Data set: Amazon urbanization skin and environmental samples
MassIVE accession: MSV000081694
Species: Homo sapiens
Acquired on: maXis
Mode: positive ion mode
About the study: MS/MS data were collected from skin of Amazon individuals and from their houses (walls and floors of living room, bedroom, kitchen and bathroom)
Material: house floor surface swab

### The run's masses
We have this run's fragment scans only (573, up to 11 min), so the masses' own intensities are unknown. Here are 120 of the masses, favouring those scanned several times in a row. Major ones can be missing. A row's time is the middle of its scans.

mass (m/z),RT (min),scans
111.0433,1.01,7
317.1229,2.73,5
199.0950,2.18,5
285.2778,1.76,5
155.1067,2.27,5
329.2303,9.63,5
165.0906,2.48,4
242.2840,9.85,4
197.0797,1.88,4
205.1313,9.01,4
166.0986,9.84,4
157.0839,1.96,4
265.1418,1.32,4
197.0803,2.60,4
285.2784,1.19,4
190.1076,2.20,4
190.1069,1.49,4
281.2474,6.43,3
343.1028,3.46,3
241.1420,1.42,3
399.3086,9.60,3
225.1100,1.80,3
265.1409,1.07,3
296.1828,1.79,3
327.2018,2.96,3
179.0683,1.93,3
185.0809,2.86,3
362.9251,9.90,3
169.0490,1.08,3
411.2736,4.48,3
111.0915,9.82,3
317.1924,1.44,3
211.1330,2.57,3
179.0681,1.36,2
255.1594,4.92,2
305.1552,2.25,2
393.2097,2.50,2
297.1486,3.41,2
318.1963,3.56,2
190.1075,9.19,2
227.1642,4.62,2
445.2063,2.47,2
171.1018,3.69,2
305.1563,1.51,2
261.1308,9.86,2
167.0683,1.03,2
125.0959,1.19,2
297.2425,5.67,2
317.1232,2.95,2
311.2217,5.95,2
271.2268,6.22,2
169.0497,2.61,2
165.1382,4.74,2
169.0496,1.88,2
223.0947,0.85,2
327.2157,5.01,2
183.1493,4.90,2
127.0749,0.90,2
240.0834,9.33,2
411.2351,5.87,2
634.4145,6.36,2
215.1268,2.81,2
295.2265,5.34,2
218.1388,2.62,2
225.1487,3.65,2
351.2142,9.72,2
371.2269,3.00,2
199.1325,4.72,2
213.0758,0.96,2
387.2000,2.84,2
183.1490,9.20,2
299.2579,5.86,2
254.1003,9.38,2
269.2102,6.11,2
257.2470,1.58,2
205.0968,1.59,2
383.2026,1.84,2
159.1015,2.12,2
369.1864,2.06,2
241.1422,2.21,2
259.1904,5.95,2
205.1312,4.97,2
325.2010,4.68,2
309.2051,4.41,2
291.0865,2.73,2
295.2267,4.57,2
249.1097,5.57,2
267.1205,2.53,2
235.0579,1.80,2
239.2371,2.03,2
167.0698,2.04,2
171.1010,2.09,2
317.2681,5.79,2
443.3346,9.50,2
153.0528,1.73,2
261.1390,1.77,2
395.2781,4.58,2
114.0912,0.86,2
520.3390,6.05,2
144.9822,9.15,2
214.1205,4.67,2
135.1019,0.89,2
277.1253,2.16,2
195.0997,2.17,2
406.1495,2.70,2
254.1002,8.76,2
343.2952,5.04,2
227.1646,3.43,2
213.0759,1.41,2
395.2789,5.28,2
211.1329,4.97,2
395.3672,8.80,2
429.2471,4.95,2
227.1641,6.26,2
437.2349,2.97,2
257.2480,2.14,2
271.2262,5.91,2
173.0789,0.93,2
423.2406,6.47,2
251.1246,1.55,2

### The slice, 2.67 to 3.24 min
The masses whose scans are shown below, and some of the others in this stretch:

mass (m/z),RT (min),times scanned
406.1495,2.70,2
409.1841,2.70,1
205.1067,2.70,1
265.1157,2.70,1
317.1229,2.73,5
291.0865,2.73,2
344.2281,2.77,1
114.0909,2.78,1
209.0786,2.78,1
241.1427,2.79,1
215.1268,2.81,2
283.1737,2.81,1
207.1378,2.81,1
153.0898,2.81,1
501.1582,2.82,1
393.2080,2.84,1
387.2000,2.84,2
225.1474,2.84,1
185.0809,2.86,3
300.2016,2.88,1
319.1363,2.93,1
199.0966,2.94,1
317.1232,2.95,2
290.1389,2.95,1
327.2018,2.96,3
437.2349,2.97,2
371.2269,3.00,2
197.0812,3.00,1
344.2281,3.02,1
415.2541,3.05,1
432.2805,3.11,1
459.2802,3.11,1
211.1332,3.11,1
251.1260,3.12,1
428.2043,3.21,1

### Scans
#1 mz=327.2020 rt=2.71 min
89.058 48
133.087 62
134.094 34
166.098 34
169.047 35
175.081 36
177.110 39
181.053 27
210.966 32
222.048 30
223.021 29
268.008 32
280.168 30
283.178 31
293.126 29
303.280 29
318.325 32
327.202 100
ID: Ion formula probably C14H31O8+. Some main peaks are unassigned, so the spectrum may be mixed.

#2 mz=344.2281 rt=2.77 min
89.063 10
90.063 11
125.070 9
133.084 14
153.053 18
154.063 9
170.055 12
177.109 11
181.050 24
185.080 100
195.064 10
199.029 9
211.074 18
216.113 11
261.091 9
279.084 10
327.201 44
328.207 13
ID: Composition C14H34NO8+; not identified further. This scan alone may not settle the call.

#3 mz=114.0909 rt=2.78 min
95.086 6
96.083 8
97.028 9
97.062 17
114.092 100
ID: Ion formula probably C6H12NO+.

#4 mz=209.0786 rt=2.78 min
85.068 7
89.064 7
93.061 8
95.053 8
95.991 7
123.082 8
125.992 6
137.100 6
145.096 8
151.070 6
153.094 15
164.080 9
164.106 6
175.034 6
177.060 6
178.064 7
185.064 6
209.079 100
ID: Ion formula probably C9H14NaO4+. This ion alone may not settle the call.

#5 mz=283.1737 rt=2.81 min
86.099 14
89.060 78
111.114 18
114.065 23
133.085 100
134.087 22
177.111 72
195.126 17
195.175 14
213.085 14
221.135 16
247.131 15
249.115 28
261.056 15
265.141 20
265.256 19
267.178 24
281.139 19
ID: Low-mass fragments fit 114.065 C4H8N3O+, 89.060 C4H9O2+. Commonly read as 89.060 (polyethylene glycol unit), though other structures fit.

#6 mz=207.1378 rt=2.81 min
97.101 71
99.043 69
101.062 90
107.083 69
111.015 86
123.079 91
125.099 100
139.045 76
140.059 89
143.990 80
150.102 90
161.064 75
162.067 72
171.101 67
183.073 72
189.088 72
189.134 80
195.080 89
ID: Ion formula probably C13H19O2+. Some main peaks are unassigned, so the spectrum may be mixed.

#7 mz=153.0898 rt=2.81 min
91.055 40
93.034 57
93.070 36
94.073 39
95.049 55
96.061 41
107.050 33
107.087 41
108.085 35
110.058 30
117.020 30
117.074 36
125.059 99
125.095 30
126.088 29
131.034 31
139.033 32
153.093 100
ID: Precursor loses CO to 125.095, C2H4 to 125.059. Low-mass fragments fit 93.070 C7H9+, 93.034 C6H5O+, 91.055 C7H7+. Commonly read as 91.055 (benzyl or tropylium), though other structures fit.

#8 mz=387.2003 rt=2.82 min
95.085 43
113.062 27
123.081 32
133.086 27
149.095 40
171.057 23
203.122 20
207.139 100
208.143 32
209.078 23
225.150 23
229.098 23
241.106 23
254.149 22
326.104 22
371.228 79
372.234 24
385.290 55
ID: Low-mass fragments fit 123.081 C8H11O+, 95.085 C7H11+.

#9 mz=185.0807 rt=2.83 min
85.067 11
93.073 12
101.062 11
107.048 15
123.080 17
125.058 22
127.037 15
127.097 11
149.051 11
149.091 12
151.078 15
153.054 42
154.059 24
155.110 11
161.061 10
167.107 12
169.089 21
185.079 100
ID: Precursor loses CH4O to 153.054.

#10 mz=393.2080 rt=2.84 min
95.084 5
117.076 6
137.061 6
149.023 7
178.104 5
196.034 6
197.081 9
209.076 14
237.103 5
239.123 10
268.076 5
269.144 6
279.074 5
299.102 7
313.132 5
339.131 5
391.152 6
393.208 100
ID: Ion formula probably C16H34NaO9+. This ion alone may not settle the call.

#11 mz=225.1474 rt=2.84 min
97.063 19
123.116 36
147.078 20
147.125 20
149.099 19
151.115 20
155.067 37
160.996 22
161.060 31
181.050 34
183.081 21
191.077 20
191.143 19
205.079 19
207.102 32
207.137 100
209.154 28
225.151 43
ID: Composition C13H21O3+; not identified further. This scan alone may not settle the call. Some main peaks are unassigned, so the spectrum may be mixed.

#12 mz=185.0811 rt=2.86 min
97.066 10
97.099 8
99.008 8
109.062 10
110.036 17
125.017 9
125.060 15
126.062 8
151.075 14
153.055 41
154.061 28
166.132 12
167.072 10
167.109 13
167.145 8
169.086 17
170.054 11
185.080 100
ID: Composition C9H13O4+; not identified further.

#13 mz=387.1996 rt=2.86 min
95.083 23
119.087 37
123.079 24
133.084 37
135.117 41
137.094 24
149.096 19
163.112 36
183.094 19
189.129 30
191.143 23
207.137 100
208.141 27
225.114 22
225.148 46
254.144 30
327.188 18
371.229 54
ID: Precursor loses C6H10O5 to 225.148, C6H12O6 to 207.137. Low-mass fragments fit 135.117 C10H15+.

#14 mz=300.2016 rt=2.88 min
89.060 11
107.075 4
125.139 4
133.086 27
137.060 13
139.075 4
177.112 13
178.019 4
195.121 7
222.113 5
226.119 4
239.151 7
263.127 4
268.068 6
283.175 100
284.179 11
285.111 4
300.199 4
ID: Precursor loses NH3 to 283.175. Low-mass fragments fit 89.060 C4H9O2+.

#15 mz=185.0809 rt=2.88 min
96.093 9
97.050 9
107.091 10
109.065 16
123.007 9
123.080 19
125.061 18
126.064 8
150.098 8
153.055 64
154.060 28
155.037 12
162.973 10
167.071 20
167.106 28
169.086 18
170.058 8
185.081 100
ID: Composition C9H13O4+; not identified further.

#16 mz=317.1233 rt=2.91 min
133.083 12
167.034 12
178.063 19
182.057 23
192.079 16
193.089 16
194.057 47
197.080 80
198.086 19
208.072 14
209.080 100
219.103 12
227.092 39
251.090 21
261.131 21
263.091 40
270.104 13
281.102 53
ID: Peaks explained: 209.080 C11H13O4+, 197.080 C10H13O4+. C14H21O8+; most likely C14H20O8 as [M+H]+. No structure assigned.

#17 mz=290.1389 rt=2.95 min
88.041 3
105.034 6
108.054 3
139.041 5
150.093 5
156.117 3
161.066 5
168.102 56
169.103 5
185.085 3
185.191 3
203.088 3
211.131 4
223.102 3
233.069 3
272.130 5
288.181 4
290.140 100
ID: Assigned ions: 168.102 C9H14NO2+, 105.034 C7H5O+. Tentatively Norcocaine, COC(=O)C1C2CCC(CC1OC(=O)c1ccccc1)N2 (C16H19NO4, [M+H]+). Class: Benzene and substituted derivatives.
Candidates for C16H19NO4 [M+H]+, with the chance of each:
  Norcocaine, COC(=O)C1C2CCC(CC1OC(=O)c1ccccc1)N2 (56%)
  Benzoylecgonine, CN1C2CCC1C(C(=O)O)C(OC(=O)c1ccccc1)C2 (31%)
  COC(=O)C1C2CCC(CC1C(=O)Oc1ccccc1)N2 (4%)
  something else (9%)

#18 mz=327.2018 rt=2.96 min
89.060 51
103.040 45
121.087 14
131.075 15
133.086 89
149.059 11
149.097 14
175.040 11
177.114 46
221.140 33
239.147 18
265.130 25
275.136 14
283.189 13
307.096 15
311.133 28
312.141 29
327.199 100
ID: Tentatively heptaethylene glycol, OCCOCCOCCOCCOCCOCCOCCO (C14H30O8, [M+H]+).

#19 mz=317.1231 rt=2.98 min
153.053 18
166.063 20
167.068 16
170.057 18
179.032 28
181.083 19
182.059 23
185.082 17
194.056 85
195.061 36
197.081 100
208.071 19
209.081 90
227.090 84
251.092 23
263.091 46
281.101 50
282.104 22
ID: C14H21O8+; most likely C14H20O8 as [M+H]+. No structure assigned.

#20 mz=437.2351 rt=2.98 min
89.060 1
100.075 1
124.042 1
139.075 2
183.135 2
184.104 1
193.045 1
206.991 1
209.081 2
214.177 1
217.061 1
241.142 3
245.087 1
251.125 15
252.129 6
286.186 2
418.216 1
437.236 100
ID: Composition C18H38NaO10+; not identified further. This ion alone may not settle the call.

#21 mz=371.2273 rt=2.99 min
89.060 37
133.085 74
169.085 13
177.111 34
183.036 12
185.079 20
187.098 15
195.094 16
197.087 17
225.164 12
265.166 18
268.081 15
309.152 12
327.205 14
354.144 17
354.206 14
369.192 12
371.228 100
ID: Assigned product ions: 265.166 C12H25O6+, 177.111 C8H17O4+, 133.085 C6H13O3+, 89.060 C4H9O2+. Composition C16H35O9+; not identified further.

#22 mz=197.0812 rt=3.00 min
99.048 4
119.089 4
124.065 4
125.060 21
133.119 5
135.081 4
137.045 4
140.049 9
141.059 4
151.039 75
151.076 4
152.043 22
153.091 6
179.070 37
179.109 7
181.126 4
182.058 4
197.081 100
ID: Peaks explained: 179.070 C10H11O3+, 153.091 C9H13O2+, 151.076 C9H11O2+, 151.039 C8H7O3+, 135.081 C9H11O+, 125.060 C7H9O2+. C10H13O4+; most likely C10H12O4 as [M+H]+. No structure assigned.
Candidates for C10H12O4 [M+H]+, with the chance of each:
  beta-Hydroxypropiovanillone, COc1cc(C(=O)CCO)ccc1O (34%)
  Ethyl vanillate, CCOC(=O)c1ccc(O)c(OC)c1 (7%)
  2,4'-dihydroxy-3'-methoxypropiophenone, COc1cc(C(=O)C(C)O)ccc1O (3%)
  something else (56%)

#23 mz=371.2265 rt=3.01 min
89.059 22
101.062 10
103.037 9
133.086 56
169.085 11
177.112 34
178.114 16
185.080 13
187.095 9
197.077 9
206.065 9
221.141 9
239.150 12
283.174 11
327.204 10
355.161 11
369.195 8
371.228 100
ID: Assigned ions: 177.112 C8H17O4+, 133.086 C6H13O3+. Ion formula probably C16H35O9+.

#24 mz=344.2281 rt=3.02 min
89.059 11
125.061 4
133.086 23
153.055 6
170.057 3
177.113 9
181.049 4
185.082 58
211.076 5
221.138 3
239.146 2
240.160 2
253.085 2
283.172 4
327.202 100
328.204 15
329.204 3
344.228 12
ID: Appears at about the same time as scan 18, and together they fit one molecule, C14H30O8, as [M+H]+ there and [M+NH4]+ here. [M+NH4]+ of C14H30O8: heptaethylene glycol, OCCOCCOCCOCCOCCOCCOCCO. Class: Organooxygen compounds.
Candidates for C14H30O8 [M+NH4]+, with the chance of each:
  heptaethylene glycol, OCCOCCOCCOCCOCCOCCOCCO (92%)
  something else (8%)

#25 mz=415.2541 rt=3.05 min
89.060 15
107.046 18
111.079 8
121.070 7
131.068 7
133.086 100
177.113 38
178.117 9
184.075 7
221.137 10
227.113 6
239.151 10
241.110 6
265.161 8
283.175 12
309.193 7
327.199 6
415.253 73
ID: Fragments: 309.193 C14H29O7+, 283.175 C12H27O7+, 221.137 C10H21O5+, 177.113 C8H17O4+, 133.086 C6H13O3+, 89.060 C4H9O2+. Composition C18H39O10+; not identified further. Class: Organooxygen compounds. Possibly formed in the source.

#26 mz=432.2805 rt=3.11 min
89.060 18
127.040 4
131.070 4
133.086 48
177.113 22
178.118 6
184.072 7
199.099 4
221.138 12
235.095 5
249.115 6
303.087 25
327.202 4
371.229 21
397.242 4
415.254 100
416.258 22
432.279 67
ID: Likely Nonaethylene glycol, OCCOCCOCCOCCOCCOCCOCCOCCOCCO (C18H38O10, [M+NH4]+). Class: Organooxygen compounds.
Candidates for C18H38O10 [M+NH4]+, with the chance of each:
  Nonaethylene glycol, OCCOCCOCCOCCOCCOCCOCCOCCOCCO (82%)
  something else (18%)

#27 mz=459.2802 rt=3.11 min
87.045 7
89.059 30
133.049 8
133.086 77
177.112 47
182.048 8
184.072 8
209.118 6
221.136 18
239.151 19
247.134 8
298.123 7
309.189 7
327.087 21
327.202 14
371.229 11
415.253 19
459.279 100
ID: [M+H]+ of C20H42O11. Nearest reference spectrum decaethylene glycol, OCCOCCOCCOCCOCCOCCOCCOCCOCCOCCO; the fit is partial, so an isomer is as likely. (Organic oxygen compounds > Organooxygen compounds)

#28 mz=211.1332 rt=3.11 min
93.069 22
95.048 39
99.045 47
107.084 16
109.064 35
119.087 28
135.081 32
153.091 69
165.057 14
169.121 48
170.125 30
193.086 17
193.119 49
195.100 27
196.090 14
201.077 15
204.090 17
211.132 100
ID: Composition C12H19O3+; not identified further.

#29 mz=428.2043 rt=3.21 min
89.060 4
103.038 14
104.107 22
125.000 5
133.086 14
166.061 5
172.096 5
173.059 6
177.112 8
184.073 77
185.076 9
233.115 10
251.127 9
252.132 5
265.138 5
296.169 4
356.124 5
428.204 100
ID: Fragment formulas: 184.073 C5H15NO4P+, 133.086 C6H13O3+, 104.107 C5H14NO+. Tentatively the lipid LPC 9:1;O2 (C17H34NO9P, [M+H]+).

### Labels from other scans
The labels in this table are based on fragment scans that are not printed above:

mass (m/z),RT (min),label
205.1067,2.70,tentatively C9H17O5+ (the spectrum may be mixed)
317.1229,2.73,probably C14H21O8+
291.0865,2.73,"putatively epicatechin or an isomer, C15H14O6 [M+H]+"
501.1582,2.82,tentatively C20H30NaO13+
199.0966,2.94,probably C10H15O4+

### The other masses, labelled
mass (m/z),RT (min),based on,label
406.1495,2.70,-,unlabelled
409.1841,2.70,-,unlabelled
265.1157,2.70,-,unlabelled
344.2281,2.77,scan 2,probably C14H34NO8+
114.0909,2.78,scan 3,tentatively C6H12NO+
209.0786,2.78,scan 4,tentatively C9H14NaO4+
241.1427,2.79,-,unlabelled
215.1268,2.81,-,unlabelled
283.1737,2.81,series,"likely an ethoxylated polymer, in a series with steps of C2H4O"
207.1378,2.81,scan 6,tentatively C13H19O2+ (the spectrum may be mixed)
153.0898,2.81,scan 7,unlabelled
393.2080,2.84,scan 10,tentatively C16H34NaO9+
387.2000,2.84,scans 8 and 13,unlabelled
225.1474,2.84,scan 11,probably C13H21O3+ (the spectrum may be mixed)
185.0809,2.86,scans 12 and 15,probably C9H13O4+
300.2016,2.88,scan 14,unlabelled
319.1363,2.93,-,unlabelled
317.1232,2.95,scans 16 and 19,probably C14H20O8 [M+H]+
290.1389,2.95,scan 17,"tentatively Norcocaine, C16H19NO4 [M+H]+"
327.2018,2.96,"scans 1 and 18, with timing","probably [M+H]+ of the molecule that gives 344.2281 (heptaethylene glycol), usually a lab contaminant"
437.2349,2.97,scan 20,probably C18H38NaO10+
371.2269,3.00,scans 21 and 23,"probably C16H35O9+, in a PEG-type series, so probably a contaminant"
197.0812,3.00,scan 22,probably C10H12O4 [M+H]+
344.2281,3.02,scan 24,"heptaethylene glycol, C14H30O8 [M+NH4]+, usually a lab contaminant"
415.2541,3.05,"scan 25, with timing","probably [M+H]+ of the molecule that gives 432.2805 (likely Nonaethylene glycol), usually a lab contaminant"
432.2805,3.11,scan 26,"likely Nonaethylene glycol, C18H38O10 [M+NH4]+, usually a lab contaminant"
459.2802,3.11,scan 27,"tentatively decaethylene glycol or an isomer, C20H42O11 [M+H]+, usually a lab contaminant"
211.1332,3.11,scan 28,probably C12H19O3+
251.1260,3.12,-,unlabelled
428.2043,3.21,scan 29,"tentatively LPC 9:1;O2, C17H34NO9P [M+H]+"

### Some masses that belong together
- At 3.02 min, 2 masses probably come from one molecule, heptaethylene glycol (C14H30O8), usually a lab contaminant: 344.2281 [M+NH4]+ and 327.2018 [M+H]+.
- At 3.11 min, 2 masses probably come from one molecule, likely Nonaethylene glycol (C18H38O10), usually a lab contaminant: 432.2805 [M+NH4]+ and 415.2541 [M+H]+.